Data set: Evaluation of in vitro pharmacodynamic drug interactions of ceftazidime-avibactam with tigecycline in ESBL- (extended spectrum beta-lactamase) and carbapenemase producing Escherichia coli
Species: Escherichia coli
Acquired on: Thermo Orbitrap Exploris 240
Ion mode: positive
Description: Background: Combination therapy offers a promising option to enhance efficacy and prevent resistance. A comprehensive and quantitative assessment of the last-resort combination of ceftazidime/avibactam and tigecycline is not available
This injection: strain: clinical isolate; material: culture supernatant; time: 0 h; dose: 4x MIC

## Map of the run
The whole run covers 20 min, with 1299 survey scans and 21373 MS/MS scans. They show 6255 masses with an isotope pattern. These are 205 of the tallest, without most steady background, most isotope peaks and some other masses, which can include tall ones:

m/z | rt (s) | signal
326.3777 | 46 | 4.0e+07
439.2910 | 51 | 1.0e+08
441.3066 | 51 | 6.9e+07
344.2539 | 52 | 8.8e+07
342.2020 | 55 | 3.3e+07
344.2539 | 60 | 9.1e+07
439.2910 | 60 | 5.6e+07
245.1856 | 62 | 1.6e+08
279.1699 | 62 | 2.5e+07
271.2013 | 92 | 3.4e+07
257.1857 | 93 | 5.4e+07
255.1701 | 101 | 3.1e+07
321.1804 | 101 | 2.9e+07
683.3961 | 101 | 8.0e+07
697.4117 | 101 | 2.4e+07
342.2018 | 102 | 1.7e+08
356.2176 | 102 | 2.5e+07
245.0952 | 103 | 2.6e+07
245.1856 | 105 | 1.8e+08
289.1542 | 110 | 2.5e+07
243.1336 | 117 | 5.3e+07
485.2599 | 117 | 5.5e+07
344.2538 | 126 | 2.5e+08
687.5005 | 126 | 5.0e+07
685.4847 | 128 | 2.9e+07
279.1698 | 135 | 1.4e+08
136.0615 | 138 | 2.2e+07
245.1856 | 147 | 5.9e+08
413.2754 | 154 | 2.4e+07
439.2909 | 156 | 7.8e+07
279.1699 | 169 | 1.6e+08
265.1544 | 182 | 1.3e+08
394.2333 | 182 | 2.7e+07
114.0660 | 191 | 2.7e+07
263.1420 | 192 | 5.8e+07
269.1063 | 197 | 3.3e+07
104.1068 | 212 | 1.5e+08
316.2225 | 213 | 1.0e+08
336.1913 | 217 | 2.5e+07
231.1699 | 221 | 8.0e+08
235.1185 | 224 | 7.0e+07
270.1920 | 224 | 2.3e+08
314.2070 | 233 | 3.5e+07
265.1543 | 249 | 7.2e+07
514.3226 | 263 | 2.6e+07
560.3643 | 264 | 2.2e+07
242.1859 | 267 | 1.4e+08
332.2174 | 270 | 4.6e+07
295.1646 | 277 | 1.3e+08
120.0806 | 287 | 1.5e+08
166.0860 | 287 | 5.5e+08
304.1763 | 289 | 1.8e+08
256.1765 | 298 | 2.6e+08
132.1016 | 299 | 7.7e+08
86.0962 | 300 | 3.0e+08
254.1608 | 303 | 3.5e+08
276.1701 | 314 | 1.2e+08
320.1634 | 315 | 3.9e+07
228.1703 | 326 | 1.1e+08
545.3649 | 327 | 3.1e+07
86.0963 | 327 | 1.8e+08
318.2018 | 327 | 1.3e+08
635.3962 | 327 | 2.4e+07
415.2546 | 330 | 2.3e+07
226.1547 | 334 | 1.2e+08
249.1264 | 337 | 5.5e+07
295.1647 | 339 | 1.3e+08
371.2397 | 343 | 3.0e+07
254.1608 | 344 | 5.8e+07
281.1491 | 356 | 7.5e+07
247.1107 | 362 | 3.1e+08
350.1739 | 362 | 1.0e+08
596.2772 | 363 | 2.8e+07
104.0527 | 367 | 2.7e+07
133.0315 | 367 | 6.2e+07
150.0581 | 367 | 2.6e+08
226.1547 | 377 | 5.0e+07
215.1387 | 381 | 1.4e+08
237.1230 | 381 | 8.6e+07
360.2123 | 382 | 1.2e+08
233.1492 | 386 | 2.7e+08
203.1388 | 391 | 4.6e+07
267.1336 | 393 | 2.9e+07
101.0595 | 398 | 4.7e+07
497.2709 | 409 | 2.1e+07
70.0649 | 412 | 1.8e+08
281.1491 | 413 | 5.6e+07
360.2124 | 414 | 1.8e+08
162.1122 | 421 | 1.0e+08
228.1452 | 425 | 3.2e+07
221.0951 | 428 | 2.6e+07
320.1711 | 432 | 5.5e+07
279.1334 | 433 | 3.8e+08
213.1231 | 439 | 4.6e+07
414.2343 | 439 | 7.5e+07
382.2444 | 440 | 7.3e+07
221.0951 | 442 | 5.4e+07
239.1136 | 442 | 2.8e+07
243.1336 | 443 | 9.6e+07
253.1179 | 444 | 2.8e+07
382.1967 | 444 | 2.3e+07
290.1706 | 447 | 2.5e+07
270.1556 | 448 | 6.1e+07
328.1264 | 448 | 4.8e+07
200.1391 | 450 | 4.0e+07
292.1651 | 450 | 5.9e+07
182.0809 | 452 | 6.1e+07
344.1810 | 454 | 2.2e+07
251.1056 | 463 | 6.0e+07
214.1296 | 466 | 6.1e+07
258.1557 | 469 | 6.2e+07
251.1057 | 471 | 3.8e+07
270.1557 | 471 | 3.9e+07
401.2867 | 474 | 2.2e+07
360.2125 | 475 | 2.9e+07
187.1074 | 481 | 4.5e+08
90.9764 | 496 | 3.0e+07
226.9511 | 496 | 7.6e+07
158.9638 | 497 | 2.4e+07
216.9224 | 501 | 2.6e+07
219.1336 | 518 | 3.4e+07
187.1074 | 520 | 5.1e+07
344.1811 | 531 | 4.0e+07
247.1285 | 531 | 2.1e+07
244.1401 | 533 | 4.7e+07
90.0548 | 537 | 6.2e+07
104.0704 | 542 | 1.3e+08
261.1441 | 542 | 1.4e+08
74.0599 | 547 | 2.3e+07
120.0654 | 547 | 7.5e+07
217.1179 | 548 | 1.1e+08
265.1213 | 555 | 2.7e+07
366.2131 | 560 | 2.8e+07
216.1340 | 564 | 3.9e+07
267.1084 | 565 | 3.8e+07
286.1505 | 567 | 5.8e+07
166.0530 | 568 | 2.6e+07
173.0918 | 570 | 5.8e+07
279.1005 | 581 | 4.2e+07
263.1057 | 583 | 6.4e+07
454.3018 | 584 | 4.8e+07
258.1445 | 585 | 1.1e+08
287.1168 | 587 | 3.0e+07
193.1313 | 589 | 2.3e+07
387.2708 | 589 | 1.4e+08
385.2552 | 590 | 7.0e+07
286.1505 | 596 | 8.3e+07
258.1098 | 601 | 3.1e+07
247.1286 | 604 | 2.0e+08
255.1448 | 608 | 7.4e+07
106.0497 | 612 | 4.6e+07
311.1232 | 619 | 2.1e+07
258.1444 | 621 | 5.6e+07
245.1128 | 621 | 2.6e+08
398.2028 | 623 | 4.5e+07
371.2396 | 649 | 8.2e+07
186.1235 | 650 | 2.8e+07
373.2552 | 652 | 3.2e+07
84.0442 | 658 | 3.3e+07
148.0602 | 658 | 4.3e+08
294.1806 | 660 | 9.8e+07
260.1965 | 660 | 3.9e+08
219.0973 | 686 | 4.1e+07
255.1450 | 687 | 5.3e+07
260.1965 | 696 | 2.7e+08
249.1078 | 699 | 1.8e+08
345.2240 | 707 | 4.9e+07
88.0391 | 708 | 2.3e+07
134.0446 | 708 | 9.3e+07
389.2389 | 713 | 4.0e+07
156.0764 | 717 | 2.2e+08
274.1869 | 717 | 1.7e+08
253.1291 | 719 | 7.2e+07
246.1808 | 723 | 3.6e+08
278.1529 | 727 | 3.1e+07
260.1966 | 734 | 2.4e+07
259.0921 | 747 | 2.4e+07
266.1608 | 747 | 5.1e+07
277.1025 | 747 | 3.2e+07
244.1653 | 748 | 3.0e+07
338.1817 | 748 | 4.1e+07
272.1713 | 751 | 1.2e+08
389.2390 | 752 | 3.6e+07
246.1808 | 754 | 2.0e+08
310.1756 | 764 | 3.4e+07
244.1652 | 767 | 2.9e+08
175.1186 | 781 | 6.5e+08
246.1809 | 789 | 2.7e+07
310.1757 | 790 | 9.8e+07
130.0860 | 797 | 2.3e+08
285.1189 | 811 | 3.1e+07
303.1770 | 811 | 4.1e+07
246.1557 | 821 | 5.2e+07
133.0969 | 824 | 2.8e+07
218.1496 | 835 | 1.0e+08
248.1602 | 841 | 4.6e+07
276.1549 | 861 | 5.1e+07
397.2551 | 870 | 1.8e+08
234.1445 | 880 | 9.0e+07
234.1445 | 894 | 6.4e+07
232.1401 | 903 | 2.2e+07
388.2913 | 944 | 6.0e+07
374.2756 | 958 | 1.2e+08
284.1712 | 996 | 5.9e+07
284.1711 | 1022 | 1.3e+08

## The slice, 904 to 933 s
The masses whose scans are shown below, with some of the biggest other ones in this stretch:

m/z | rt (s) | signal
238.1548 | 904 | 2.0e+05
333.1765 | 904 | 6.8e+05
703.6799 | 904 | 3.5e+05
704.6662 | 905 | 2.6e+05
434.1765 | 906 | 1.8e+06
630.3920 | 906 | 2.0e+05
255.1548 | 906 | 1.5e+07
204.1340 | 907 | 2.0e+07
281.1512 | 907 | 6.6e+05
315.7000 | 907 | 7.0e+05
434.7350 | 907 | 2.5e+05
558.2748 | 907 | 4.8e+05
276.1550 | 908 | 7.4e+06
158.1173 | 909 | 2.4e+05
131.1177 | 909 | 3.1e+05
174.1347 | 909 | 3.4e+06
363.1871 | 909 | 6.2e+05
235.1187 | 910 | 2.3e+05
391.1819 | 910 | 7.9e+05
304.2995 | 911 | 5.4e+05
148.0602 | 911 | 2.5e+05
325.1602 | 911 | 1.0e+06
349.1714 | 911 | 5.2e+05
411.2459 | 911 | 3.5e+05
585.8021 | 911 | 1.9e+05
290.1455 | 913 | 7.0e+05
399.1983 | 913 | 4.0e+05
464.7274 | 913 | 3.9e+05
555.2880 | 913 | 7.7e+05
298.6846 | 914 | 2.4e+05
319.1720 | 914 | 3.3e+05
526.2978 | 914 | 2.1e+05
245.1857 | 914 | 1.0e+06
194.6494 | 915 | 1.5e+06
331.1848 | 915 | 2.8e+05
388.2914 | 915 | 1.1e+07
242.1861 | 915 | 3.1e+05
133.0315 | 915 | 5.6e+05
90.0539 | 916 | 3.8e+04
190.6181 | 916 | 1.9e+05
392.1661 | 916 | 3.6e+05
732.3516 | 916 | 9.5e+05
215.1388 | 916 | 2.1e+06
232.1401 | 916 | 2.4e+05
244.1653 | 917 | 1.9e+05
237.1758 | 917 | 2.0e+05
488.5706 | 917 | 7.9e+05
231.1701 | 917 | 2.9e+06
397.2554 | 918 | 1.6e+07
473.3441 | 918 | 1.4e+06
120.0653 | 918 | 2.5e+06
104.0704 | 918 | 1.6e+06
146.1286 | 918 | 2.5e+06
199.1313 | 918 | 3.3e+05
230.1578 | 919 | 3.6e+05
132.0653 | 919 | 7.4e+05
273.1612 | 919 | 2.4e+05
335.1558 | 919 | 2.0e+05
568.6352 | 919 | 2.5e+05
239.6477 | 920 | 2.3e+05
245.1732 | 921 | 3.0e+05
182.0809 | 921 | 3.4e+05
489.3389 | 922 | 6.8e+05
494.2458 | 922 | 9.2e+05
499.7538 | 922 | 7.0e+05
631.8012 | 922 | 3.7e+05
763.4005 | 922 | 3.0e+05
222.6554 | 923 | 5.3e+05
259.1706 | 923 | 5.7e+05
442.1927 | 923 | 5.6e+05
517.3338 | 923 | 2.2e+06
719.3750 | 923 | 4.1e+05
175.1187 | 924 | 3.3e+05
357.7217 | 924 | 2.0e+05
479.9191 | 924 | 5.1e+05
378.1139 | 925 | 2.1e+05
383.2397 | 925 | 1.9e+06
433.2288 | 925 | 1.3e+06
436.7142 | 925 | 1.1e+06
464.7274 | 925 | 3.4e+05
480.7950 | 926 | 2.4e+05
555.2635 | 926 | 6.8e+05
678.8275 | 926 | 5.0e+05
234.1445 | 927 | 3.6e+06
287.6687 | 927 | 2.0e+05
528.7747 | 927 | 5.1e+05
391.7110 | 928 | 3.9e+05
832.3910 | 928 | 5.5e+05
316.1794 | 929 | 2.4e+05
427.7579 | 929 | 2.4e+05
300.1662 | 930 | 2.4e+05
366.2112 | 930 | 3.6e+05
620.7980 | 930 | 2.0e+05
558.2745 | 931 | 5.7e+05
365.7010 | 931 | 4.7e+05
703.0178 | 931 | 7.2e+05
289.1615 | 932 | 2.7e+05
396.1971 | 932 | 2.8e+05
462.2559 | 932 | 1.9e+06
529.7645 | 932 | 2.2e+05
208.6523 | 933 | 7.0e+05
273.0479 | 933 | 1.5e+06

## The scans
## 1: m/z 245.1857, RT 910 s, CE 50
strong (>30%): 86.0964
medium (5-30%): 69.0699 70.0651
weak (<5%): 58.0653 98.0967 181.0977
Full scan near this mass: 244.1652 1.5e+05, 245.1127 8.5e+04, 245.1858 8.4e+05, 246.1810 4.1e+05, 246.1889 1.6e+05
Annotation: Tentatively H-Leu-Ile-OH, CCC(C)C(NC(=O)C(N)CC(C)C)C(=O)O or a related isomer (C12H24N2O3, [M+H]+).
Fragment ions: 69.0699: C5H9+ | 70.0651: C4H8N+ | 86.0964: C5H12N+

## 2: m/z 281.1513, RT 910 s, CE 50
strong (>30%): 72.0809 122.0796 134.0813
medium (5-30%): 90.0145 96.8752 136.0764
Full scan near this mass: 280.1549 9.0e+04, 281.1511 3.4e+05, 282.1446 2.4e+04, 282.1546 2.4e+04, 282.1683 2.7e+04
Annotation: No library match. No formula scored well. Low-mass fragments fit 134.0813 C5H12NO3+, 72.0809 C4H10N+.

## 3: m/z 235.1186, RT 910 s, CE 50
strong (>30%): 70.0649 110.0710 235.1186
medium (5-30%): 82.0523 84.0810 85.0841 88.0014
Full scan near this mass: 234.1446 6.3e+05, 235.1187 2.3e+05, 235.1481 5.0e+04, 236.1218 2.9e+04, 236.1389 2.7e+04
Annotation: Likely Cyclo(his-pro), O=C1C(Cc2cnc[nH]2)N=C(O)C2CCCN12 (C11H14N4O2, [M+H]+).
Possible structures for C11H14N4O2 [M+H]+ (probability): Cyclo(his-pro), O=C1C(Cc2cnc[nH]2)N=C(O)C2CCCN12, p=0.88 | other, p=0.12
Fragment ions: 70.0649: C4H8N+ pyrrolinium (proline/pyrrolidine immonium) | 84.0810: C5H10N+ | 110.0710: C5H8N3+ histidine immonium | 235.1186: C11H15N4O2+ (precursor)

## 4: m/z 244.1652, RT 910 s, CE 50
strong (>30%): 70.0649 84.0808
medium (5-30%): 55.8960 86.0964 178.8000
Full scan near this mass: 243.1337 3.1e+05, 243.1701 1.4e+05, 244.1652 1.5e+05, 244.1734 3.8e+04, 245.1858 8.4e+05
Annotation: Likely formula C11H21N3O3 ([M+H]+, ion C11H22N3O3+).
Fragment ions: 70.0649: C4H8N+ | 84.0808: C5H10N+ | 86.0964: C5H12N+

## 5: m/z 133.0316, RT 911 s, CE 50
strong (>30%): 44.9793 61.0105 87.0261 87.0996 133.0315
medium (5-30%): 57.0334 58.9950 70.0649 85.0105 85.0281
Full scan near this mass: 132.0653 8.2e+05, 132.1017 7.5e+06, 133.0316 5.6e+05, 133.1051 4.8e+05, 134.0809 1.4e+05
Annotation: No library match. No formula scored well. Mass differences fit CH2O2 to 87.0261. Low-mass fragments fit 85.0281 C4H5O2+, 57.0334 C3H5O+. The spectrum may be mixed.

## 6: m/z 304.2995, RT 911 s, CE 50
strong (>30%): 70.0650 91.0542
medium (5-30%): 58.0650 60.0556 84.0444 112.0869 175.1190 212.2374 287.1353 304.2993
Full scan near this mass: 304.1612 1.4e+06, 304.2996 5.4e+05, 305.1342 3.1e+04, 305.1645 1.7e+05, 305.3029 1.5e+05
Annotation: Tentatively Benzododecinium, CCCCCCCCCCCC[N+](C)(C)Cc1ccccc1 or a related isomer (C21H38N, [M]+). The spectrum may be mixed.
Fragment ions: 58.0650: C3H8N+ | 70.0650: C4H8N+ | 91.0542: C7H7+ | 212.2374: C14H30N+ loss of C7H8 | 304.2993: C21H38N+ (precursor)

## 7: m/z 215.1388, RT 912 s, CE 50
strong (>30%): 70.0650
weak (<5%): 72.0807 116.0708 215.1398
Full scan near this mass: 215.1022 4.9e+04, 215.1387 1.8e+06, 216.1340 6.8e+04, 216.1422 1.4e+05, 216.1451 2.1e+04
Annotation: [M+H]+ of C10H18N2O3; probably H-Pro-Val-OH, CC(C)C(NC(=O)C1CCCN1)C(=O)O or a near isomer.
Fragment ions: 70.0650: C4H8N+ | 215.1398: C10H19N2O3+ (precursor)

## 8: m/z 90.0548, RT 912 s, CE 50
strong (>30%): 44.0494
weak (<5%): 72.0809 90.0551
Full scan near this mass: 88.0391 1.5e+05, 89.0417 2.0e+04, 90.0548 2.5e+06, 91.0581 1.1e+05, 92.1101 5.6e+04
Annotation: Likely formula C3H7NO2 ([M+H]+, ion C3H8NO2+).
Possible structures for C3H7NO2 [M+H]+ (probability): Alanine, CC(N)C(=O)O, p=0.34 | beta-Alanine, NCCC(=O)O, p=0.04 | Sarcosine, CNCC(=O)O, p=0.04 | other, p=0.58
Fragment ions: 44.0494: C2H6N+ loss of CH2O2 | 90.0551: C3H8NO2+ (precursor)

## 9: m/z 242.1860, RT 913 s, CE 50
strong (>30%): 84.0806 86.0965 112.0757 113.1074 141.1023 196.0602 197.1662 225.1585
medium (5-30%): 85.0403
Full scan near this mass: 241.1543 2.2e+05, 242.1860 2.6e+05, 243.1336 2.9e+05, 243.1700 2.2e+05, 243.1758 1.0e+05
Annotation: Likely formula C12H23N3O2 ([M+H]+, ion C12H24N3O2+).
Possible structures for C12H23N3O2 [M+H]+ (probability): 3-(4-aminobutyl)-6-(2-methylpropyl)piperazine-2,5-dione, CC(C)CC1NC(=O)C(CCCCN)NC1=O, p=0.34 | 3-(4-aminobutyl)-6-[(2S)-butan-2-yl]piperazine-2,5-dione, CCC(C)C1NC(=O)C(CCCCN)NC1=O (in silico), p=0.12 | other, p=0.54
Fragment ions: 84.0806: C5H10N+ | 85.0403: C3H5N2O+ | 86.0965: C5H12N+ | 112.0757: C6H10NO+ | 113.1074: C6H13N2+ | 141.1023: C7H13N2O+ | 225.1585: C12H21N2O2+ loss of NH3

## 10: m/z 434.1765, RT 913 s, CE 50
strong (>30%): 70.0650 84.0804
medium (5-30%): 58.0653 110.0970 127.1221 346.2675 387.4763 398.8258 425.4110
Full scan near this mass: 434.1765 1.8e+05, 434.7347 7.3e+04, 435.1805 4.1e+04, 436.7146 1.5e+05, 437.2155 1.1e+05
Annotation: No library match. Ranked ion formulas (unconfirmed): C17H28N3O10+ 0.40. Low-mass fragments fit 84.0804 C5H10N+, 70.0650 C4H8N+, 58.0653 C3H8N+. Possible markers: 84.0804 (lysine or pipecolate immonium), 70.0650 (proline immonium).

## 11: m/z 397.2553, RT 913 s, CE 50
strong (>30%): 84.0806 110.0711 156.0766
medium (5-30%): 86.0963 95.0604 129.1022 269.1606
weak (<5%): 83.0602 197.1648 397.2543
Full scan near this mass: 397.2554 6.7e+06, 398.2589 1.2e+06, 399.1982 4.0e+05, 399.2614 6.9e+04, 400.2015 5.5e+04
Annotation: Tentatively CC(C)CC(NC(=O)C(Cc1cnc[nH]1)NC(=O)C(N)CCCCN)C(=O)O or a related isomer (C18H32N6O4, [M+H]+). Likely class: Polypeptides.
Fragment ions: 83.0602: C4H7N2+ | 84.0806: C5H10N+ | 86.0963: C5H12N+ | 95.0604: C5H7N2+ | 110.0711: C5H8N3+ | 129.1022: C6H13N2O+ | 156.0766: C6H10N3O2+ | 197.1648: C11H21N2O+ | 269.1606: C12H21N4O3+ | 397.2543: C18H33N6O4+ (precursor)

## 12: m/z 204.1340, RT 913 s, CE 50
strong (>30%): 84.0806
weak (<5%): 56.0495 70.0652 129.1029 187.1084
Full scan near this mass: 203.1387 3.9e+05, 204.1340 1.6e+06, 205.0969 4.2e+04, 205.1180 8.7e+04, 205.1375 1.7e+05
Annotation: Tentatively lysylglycine, NCCCCC(N)C(=O)NCC(=O)O or a related isomer (C8H17N3O3, [M+H]+).
Fragment ions: 84.0806: C5H10N+

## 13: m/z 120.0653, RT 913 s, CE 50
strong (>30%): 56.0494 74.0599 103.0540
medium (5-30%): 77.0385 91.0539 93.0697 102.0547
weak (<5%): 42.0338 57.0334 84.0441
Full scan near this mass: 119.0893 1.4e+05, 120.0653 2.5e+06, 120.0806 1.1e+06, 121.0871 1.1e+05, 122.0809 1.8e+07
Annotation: Composition C4H10NO3+; not identified further.
Fragment ions: 56.0494: C3H6N+ loss of CH2O2 + H2O | 57.0334: C3H5O+ loss of CH5NO2 | 74.0599: C3H8NO+ loss of CH2O2 | 102.0547: C4H8NO2+ loss of H2O

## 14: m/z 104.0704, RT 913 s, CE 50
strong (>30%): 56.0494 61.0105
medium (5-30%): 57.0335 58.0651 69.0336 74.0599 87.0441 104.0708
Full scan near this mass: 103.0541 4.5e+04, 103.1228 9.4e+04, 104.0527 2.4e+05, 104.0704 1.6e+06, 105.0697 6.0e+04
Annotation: Likely formula C4H9NO2 ([M+H]+, ion C4H10NO2+).
Possible structures for C4H9NO2 [M+H]+ (probability): (3-aminooxetan-3-yl)methanol, NC1(CO)COC1, p=0.11 | other, p=0.89
Fragment ions: 56.0494: C3H6N+ loss of CH4O2 | 57.0335: C3H5O+ loss of CH5NO | 58.0651: C3H8N+ loss of CH2O2 | 69.0336: C4H5O+ loss of H2O + NH3 | 74.0599: C3H8NO+ loss of CH2O | 87.0441: C4H7O2+ loss of NH3 | 104.0708: C4H10NO2+ (precursor)

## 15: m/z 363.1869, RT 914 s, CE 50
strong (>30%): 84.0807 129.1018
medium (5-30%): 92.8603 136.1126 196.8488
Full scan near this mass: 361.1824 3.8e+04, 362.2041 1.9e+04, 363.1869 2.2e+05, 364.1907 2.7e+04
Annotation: Ion formula probably C14H27N4O7+.
Possible structures for C14H26N4O7 [M+H]+ (probability): Lys-Ser-Glu, NCCCCC(N)C(=O)NC(CO)C(=O)NC(CCC(=O)O)C(=O)O, p=0.28 | Asp-Lys-Thr, CC(O)C(NC(=O)C(CCCCN)NC(=O)C(N)CC(=O)O)C(=O)O, p=0.04 | Lys-Asp-Thr, CC(O)C(NC(=O)C(CC(=O)O)NC(=O)C(N)CCCCN)C(=O)O, p=0.03 | other, p=0.65
Fragment ions: 84.0807: C5H10N+ | 129.1018: C6H13N2O+ | 136.1126: C9H14N+

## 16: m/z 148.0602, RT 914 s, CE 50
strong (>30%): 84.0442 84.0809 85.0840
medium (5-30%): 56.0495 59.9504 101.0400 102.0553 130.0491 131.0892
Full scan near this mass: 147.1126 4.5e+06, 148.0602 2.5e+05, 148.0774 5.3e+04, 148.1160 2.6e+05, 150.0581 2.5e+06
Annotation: Composition C5H10NO4+; not identified further. Possibly formed in the source. The spectrum may be mixed.

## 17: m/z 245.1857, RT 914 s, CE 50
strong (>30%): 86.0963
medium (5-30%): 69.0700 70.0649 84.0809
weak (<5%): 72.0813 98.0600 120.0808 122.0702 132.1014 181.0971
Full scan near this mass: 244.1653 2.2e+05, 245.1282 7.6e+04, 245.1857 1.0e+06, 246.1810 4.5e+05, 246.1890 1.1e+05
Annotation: Tentatively H-Leu-Ile-OH, CCC(C)C(NC(=O)C(N)CC(C)C)C(=O)O or a related isomer (C12H24N2O3, [M+H]+). Likely class: Carboxylic acids and derivatives.
Fragment ions: 69.0700: C5H9+ | 70.0649: C4H8N+ | 84.0809: C5H10N+ | 86.0963: C5H12N+ | 120.0808: C8H10N+

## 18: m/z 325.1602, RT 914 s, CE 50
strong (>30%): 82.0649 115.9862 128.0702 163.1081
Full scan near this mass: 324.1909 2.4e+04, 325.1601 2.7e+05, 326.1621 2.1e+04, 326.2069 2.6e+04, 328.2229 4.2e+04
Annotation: Likely formula C12H24N2O8 ([M+H]+, ion C12H25N2O8+).
Possible structures for C12H24N2O8 [M+H]+ (probability): 5-(beta-galactosyloxy)-lysine, NCC(CCC(N)C(=O)O)OC1OC(CO)C(O)C(O)C1O, p=0.47 | 2'-deamino-2'-hydroxyparomamine, NC1CC(N)C(OC2OC(CO)C(O)C(O)C2O)C(O)C1O, p=0.10 | other, p=0.43
Fragment ions: 82.0649: C5H8N+ | 128.0702: C6H10NO2+ | 163.1081: C6H15N2O3+

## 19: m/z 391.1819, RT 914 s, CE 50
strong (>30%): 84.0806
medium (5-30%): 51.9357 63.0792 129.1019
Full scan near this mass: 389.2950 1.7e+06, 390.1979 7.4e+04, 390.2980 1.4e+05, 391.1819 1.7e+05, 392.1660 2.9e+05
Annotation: Likely formula C15H26N4O8 ([M+H]+, ion C15H27N4O8+). A better scan would help confirm this.
Possible structures for C15H26N4O8 [M+H]+ (probability): alanyl-gamma-glutamyl-meso-diaminopimelic acid, CC(N)C(=O)NC(CCC(=O)NC(CCCC(N)C(=O)O)C(=O)O)C(=O)O, p=0.07 | CC(N)C(=O)NC(CCC(=O)O)C(=O)NC(CCCC(N)C(=O)O)C(=O)O, p=0.03 | other, p=0.90
Fragment ions: 84.0806: C5H10N+ | 129.1019: C6H13N2O+

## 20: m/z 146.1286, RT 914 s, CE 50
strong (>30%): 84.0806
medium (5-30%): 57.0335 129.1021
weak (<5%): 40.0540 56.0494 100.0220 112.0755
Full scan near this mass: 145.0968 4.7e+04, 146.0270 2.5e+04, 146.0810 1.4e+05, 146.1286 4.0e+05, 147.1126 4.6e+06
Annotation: [M+H]+ of C6H15N3O; best candidate, uncertain: Lysinamide, NCCCCC(N)C(N)=O. Likely class: Carboxylic acids and derivatives.
Possible structures for C6H15N3O [M+H]+ (probability): Lysinamide, NCCCCC(N)C(N)=O, p=0.67 | other, p=0.33
Fragment ions: 56.0494: C3H6N+ loss of C3H10N2O | 57.0335: C3H5O+ loss of C3H11N3 | 84.0806: C5H10N+ loss of CH6N2O | 129.1021: C6H13N2O+ loss of NH3

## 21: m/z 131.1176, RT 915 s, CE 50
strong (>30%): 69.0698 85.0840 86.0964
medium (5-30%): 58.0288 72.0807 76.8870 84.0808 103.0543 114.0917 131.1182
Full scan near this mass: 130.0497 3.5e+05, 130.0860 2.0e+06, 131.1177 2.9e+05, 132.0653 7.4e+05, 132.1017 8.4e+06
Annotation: Composition C6H15N2O+; not identified further. Likely class: Carboxylic acids and derivatives.
Fragment ions: 58.0288: C2H4NO+ loss of C4H11N | 69.0698: C5H9+ loss of CH6N2O | 72.0807: C4H10N+ loss of C2H5NO | 84.0808: C5H10N+ loss of CH5NO | 86.0964: C5H12N+ loss of CH3NO | 114.0917: C6H12NO+ loss of NH3 | 131.1182: C6H15N2O+ (precursor)

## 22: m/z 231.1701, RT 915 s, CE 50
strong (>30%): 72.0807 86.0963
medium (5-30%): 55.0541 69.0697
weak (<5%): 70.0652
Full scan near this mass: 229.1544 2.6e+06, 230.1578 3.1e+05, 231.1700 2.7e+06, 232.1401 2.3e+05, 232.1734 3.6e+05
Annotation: Tentatively ValylIsoleucine, CCC(C)C(NC(=O)C(N)C(C)C)C(=O)O or a related isomer (C11H22N2O3, [M+H]+).
Fragment ions: 55.0541: C4H7+ | 69.0697: C5H9+ | 72.0807: C4H10N+ | 86.0963: C5H12N+

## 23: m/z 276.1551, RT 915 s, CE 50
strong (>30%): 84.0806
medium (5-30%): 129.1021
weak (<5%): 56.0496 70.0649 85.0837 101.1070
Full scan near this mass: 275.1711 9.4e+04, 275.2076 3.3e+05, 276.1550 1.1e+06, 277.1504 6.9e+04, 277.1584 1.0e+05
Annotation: Tentatively lysylglutamic acid, NCCCCC(N)C(=O)NC(CCC(=O)O)C(=O)O or a related isomer (C11H21N3O5, [M+H]+). Likely class: Carboxylic acids and derivatives.
Fragment ions: 84.0806: C5H10N+ | 129.1021: C6H13N2O+

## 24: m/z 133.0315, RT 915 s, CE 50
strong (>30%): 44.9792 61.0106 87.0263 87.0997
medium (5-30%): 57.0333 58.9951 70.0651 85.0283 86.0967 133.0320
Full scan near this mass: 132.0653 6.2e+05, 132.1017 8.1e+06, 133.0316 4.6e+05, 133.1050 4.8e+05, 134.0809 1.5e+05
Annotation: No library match. No formula scored well. Mass differences fit CH2O2 to 87.0263. Low-mass fragments fit 85.0283 C4H5O2+, 57.0333 C3H5O+. The spectrum may be mixed.

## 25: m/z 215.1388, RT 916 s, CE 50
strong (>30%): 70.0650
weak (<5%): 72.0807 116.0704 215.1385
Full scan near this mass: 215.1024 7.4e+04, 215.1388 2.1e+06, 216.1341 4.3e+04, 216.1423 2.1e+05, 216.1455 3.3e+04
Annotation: [M+H]+ of C10H18N2O3; probably H-Pro-Val-OH, CC(C)C(NC(=O)C1CCCN1)C(=O)O or a near isomer.
Fragment ions: 70.0650: C4H8N+ | 215.1385: C10H19N2O3+ (precursor)

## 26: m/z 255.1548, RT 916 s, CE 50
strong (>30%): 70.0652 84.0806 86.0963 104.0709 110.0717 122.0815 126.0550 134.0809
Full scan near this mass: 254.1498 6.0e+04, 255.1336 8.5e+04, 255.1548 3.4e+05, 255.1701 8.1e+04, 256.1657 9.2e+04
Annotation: Likely formula C9H22N2O6 ([M+H]+, ion C9H23N2O6+).
Possible structures for C9H22N2O6 [M+H]+ (probability): OCC(CO)(CO)NCNC(CO)(CO)CO (in silico), p=0.14 | OCC(CO)N(CO)CN(CO)C(CO)CO (in silico), p=0.04 | other, p=0.82
Fragment ions: 70.0652: C4H8N+ | 84.0806: C5H10N+ | 86.0963: C5H12N+ | 104.0709: C4H10NO2+ | 122.0815: C4H12NO3+ | 126.0550: C6H8NO2+ | 134.0809: C5H12NO3+

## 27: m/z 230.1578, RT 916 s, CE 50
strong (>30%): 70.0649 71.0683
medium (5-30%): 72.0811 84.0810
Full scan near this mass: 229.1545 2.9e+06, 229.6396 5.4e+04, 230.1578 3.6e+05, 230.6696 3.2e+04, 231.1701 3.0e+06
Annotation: Composition C11H21N2O3+; not identified further. What was isolated is the M+1 isotope of that ion.

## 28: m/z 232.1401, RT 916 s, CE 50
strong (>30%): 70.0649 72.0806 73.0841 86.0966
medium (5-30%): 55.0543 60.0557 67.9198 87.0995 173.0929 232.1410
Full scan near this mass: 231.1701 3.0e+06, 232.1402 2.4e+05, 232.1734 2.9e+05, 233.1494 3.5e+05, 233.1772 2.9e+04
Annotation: Tentatively Gly-Arg, N=C(N)NCCCC(NC(=O)CN)C(=O)O or a related isomer (C8H17N5O3, [M+H]+). A better scan would help confirm this. The spectrum may be mixed.
Fragment ions: 55.0543: C4H7+ | 70.0649: C4H8N+ | 72.0806: C4H10N+ | 86.0966: C5H12N+ | 232.1410: C8H18N5O3+ (precursor)

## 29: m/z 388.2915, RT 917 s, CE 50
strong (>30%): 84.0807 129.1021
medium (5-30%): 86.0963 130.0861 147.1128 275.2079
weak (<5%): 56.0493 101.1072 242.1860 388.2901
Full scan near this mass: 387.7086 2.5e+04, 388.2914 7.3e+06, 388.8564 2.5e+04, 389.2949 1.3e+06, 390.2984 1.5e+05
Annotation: Likely formula C18H37N5O4 ([M+H]+, ion C18H38N5O4+).
Possible structures for C18H37N5O4 [M+H]+ (probability): lysylleucyllysine, CC(C)CC(NC(=O)C(N)CCCCN)C(=O)NC(CCCCN)C(=O)O, p=0.13 | leucyllysyllysine, CC(C)CC(N)C(=O)NC(CCCCN)C(=O)NC(CCCCN)C(=O)O, p=0.04 | lysylisoleucyllysine, CCC(C)C(NC(=O)C(N)CCCCN)C(=O)NC(CCCCN)C(=O)O, p=0.04 | other, p=0.79
Fragment ions: 84.0807: C5H10N+ | 86.0963: C5H12N+ | 129.1021: C6H13N2O+ | 130.0861: C6H12NO2+ | 147.1128: C6H15N2O2+ | 275.2079: C12H27N4O3+ | 388.2901: C18H38N5O4+ (precursor)

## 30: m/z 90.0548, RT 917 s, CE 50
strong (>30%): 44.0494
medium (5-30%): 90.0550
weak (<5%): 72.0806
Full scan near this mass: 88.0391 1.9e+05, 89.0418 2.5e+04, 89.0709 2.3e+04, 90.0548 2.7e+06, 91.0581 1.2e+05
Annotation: Likely formula C3H7NO2 ([M+H]+, ion C3H8NO2+).
Possible structures for C3H7NO2 [M+H]+ (probability): Alanine, CC(N)C(=O)O, p=0.34 | Sarcosine, CNCC(=O)O, p=0.04 | beta-Alanine, NCCC(=O)O, p=0.04 | other, p=0.58
Fragment ions: 44.0494: C2H6N+ loss of CH2O2 | 90.0550: C3H8NO2+ (precursor)

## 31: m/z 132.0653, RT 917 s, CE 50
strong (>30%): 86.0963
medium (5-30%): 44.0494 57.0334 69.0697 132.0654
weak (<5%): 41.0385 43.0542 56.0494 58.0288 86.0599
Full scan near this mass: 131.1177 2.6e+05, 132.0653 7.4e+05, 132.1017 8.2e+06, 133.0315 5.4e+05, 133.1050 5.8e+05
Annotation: Composition C5H10NO3+; not identified further. Much of the strong signal is not assigned to this ion. The spectrum may be mixed.

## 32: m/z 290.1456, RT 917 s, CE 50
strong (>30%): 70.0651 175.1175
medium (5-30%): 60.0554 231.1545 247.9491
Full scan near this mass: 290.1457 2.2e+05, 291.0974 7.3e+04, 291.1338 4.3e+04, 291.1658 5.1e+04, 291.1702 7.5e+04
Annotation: Ion formula probably C10H20N5O5+.
Possible structures for C10H19N5O5 [M+H]+ (probability): beta-Asp-Arg, N=C(N)NCCCC(NC(=O)CC(N)C(=O)O)C(=O)O, p=0.15 | other, p=0.85
Fragment ions: 70.0651: C4H8N+

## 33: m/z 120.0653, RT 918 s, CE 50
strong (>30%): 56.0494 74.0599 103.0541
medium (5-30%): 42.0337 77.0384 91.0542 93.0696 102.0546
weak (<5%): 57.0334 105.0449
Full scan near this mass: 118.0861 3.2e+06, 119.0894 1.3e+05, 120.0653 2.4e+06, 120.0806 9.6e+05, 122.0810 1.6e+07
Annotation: Composition C4H10NO3+; not identified further.

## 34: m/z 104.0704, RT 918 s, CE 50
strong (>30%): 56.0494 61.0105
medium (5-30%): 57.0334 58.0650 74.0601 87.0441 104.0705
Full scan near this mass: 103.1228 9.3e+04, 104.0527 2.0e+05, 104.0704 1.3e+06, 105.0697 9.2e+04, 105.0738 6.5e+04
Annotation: Likely formula C4H9NO2 ([M+H]+, ion C4H10NO2+).
Possible structures for C4H9NO2 [M+H]+ (probability): (3-aminooxetan-3-yl)methanol, NC1(CO)COC1, p=0.11 | other, p=0.89
Fragment ions: 56.0494: C3H6N+ loss of CH4O2 | 57.0334: C3H5O+ loss of CH5NO | 58.0650: C3H8N+ loss of CH2O2 | 74.0601: C3H8NO+ loss of CH2O | 87.0441: C4H7O2+ loss of NH3 | 104.0705: C4H10NO2+ (precursor)

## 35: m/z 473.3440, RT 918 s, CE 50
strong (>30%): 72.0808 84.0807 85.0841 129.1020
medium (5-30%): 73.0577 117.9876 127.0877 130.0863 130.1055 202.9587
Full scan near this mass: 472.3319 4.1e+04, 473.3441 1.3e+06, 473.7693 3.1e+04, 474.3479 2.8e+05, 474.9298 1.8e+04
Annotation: Ion formula probably C22H45N6O5+.
Fragment ions: 72.0808: C4H10N+ | 84.0807: C5H10N+ | 129.1020: C6H13N2O+ | 130.0863: C6H12NO2+

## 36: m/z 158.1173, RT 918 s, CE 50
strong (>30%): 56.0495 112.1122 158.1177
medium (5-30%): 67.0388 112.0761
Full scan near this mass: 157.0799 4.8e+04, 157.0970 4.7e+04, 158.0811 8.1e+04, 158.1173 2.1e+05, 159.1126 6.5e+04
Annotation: Likely formula C8H15NO2 ([M+H]+, ion C8H16NO2+).
Fragment ions: 56.0495: C3H6N+ | 112.0761: C6H10NO+ loss of C2H6O | 112.1122: C7H14N+ loss of CH2O2 | 158.1177: C8H16NO2+ (precursor)

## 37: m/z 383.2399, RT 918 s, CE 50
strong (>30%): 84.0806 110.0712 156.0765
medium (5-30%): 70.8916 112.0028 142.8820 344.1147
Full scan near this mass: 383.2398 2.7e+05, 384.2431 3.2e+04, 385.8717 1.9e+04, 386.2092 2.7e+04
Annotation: Tentatively CC(C)C(NC(=O)C(N)CCCCN)C(=O)NC(Cc1cnc[nH]1)C(=O)O or a related isomer (C17H30N6O4, [M+H]+).
Fragment ions: 84.0806: C5H10N+ | 110.0712: C5H8N3+ | 112.0028: C4H2NO3+ | 156.0765: C6H10N3O2+

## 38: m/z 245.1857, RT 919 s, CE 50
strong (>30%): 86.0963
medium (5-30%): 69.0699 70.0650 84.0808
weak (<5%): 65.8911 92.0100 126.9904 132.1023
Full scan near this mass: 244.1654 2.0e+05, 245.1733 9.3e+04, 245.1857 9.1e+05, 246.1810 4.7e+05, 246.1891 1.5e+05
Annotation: Tentatively H-Leu-Ile-OH, CCC(C)C(NC(=O)C(N)CC(C)C)C(=O)O or a related isomer (C12H24N2O3, [M+H]+).
Fragment ions: 69.0699: C5H9+ | 70.0650: C4H8N+ | 84.0808: C5H10N+ | 86.0963: C5H12N+

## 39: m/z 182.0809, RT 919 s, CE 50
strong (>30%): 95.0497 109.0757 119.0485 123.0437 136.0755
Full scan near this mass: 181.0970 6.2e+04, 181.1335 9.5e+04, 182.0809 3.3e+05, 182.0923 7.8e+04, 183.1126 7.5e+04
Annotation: Likely formula C9H11NO3 ([M+H]+, ion C9H12NO3+).
Possible structures for C9H11NO3 [M+H]+ (probability): Tyrosine, NC(Cc1ccc(O)cc1)C(=O)O, p=0.43 | o-Tyrosine, NC(Cc1ccccc1O)C(=O)O, p=0.07 | 3-Hydroxyphenylalanine, NC(Cc1cccc(O)c1)C(=O)O, p=0.05 | other, p=0.45
Fragment ions: 95.0497: C6H7O+ loss of C3H5NO2 | 119.0485: C8H7O+ loss of CH5NO2 | 123.0437: C7H7O2+ loss of C2H5NO | 136.0755: C8H10NO+ loss of CH2O2

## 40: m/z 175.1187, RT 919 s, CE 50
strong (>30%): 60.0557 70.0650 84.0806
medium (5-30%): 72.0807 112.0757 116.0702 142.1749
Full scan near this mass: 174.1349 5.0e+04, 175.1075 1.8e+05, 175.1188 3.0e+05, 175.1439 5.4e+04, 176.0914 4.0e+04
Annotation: Composition C6H15N4O2+; not identified further. A better scan would help confirm this.
Fragment ions: 70.0650: C4H8N+ | 72.0807: C4H10N+ | 84.0806: C5H10N+ loss of CH5N3O2 | 116.0702: C5H10NO2+ loss of CH5N3

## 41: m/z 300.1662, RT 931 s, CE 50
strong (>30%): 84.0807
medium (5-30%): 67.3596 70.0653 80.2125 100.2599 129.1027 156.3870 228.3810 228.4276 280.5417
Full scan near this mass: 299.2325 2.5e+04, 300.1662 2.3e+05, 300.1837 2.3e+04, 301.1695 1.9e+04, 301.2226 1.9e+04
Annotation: Ion formula probably C12H22N5O4+.
Possible structures for C12H21N5O4 [M+H]+ (probability): N6-(((1R,2R)-2-azidocyclopentyloxy)carbonyl)-lysine (ACPK), [N-]=[N+]=NC1CCCC1OC(=O)NCCCCC(N)C(=O)O, p=0.13 | other, p=0.87
Fragment ions: 70.0653: C4H8N+ | 84.0807: C5H10N+ | 129.1027: C6H13N2O+

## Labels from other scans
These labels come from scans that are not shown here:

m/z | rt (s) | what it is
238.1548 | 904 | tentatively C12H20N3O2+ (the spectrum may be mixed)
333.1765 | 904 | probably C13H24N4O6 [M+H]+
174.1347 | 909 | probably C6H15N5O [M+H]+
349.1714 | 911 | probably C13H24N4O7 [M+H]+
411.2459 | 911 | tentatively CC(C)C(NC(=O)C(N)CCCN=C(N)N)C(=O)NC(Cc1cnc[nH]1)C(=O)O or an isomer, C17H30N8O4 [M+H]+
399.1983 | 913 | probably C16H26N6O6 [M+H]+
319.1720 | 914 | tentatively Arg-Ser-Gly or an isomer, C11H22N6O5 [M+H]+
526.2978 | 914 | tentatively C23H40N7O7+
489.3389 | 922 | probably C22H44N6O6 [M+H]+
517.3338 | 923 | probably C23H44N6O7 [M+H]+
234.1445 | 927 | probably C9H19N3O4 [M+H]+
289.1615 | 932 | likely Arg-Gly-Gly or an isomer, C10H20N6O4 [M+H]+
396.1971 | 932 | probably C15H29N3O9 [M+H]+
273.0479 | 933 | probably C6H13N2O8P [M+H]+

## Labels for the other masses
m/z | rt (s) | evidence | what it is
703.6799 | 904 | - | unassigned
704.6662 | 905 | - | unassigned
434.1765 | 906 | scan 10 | unassigned
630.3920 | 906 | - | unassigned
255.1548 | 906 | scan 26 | probably C9H22N2O6 [M+H]+
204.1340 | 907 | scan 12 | tentatively lysylglycine or an isomer, C8H17N3O3 [M+H]+
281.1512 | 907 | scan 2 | unassigned
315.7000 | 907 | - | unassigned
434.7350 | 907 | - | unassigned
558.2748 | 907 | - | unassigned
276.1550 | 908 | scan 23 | tentatively lysylglutamic acid or an isomer, C11H21N3O5 [M+H]+
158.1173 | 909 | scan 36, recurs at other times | probably C8H15NO2 [M+H]+ (perhaps background, or a peak's tail)
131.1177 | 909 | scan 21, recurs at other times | C6H15N2O+ (perhaps background, or a peak's tail)
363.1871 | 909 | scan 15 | tentatively C14H27N4O7+
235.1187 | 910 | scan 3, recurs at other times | likely Cyclo(his-pro), C11H14N4O2 [M+H]+ (perhaps background, or a peak's tail)
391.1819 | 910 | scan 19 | probably C15H26N4O8 [M+H]+
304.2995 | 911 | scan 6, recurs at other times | tentatively Benzododecinium or an isomer, C21H38N [M]+ (the spectrum may be mixed), usually a lab contaminant (perhaps background, or a peak's tail)
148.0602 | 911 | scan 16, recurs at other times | probably C5H10NO4+ (the spectrum may be mixed) (perhaps background, or a peak's tail)
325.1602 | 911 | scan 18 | probably C12H24N2O8 [M+H]+
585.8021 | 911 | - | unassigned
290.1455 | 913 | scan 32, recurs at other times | tentatively C10H20N5O5+ (perhaps background, or a peak's tail)
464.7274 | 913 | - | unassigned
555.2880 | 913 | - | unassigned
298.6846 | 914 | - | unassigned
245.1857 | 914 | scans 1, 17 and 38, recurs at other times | tentatively H-Leu-Ile-OH or an isomer, C12H24N2O3 [M+H]+ (perhaps background, or a peak's tail)
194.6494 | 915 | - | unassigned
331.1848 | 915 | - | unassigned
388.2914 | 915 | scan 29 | probably C18H37N5O4 [M+H]+
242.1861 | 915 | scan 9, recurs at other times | probably C12H23N3O2 [M+H]+ (perhaps background, or a peak's tail)
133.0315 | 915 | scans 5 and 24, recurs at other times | unassigned (perhaps background, or a peak's tail)
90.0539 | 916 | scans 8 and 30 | probably C3H7NO2 [M+H]+
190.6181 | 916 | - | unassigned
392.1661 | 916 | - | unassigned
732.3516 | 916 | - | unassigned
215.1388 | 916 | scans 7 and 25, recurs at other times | likely H-Pro-Val-OH or an isomer, C10H18N2O3 [M+H]+ (perhaps background, or a peak's tail)
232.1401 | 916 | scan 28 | tentatively Gly-Arg or an isomer, C8H17N5O3 [M+H]+ (the spectrum may be mixed)
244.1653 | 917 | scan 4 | probably C11H21N3O3 [M+H]+
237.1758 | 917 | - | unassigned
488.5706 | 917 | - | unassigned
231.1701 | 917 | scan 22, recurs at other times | tentatively ValylIsoleucine or an isomer, C11H22N2O3 [M+H]+ (perhaps background, or a peak's tail)
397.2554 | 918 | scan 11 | tentatively CC(C)CC(NC(=O)C(Cc1cnc[nH]1)NC(=O)C(N)CCCCN)C(=O)O or an isomer, C18H32N6O4 [M+H]+
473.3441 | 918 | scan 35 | tentatively C22H45N6O5+
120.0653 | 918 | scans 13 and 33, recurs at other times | C4H10NO3+ (perhaps background, or a peak's tail)
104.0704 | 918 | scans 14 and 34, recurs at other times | probably C4H9NO2 [M+H]+ (perhaps background, or a peak's tail)
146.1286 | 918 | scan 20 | tentatively Lysinamide, C6H15N3O [M+H]+
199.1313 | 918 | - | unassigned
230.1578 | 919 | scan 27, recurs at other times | perhaps an isotope peak of C11H21N2O3+ (perhaps background, or a peak's tail)
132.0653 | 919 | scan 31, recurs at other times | probably C5H10NO3+ (the spectrum may be mixed) (perhaps background, or a peak's tail)
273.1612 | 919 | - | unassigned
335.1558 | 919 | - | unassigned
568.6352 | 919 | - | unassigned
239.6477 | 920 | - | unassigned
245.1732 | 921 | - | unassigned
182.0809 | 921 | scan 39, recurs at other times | probably C9H11NO3 [M+H]+ (perhaps background, or a peak's tail)
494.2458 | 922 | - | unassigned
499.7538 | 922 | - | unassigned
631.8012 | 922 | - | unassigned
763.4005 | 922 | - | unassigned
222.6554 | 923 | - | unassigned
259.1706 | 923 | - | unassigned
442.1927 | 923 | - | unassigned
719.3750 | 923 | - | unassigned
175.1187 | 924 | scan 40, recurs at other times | probably C6H15N4O2+ (perhaps background, or a peak's tail)
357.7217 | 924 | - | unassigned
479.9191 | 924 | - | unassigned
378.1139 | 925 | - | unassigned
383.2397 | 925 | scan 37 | tentatively CC(C)C(NC(=O)C(N)CCCCN)C(=O)NC(Cc1cnc[nH]1)C(=O)O or an isomer, C17H30N6O4 [M+H]+
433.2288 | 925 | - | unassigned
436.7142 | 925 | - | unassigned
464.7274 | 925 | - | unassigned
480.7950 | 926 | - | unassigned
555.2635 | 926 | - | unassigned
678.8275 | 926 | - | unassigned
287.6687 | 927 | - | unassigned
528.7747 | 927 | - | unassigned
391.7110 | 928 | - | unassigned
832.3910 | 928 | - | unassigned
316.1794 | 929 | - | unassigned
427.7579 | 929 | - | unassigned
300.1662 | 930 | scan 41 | tentatively C12H22N5O4+
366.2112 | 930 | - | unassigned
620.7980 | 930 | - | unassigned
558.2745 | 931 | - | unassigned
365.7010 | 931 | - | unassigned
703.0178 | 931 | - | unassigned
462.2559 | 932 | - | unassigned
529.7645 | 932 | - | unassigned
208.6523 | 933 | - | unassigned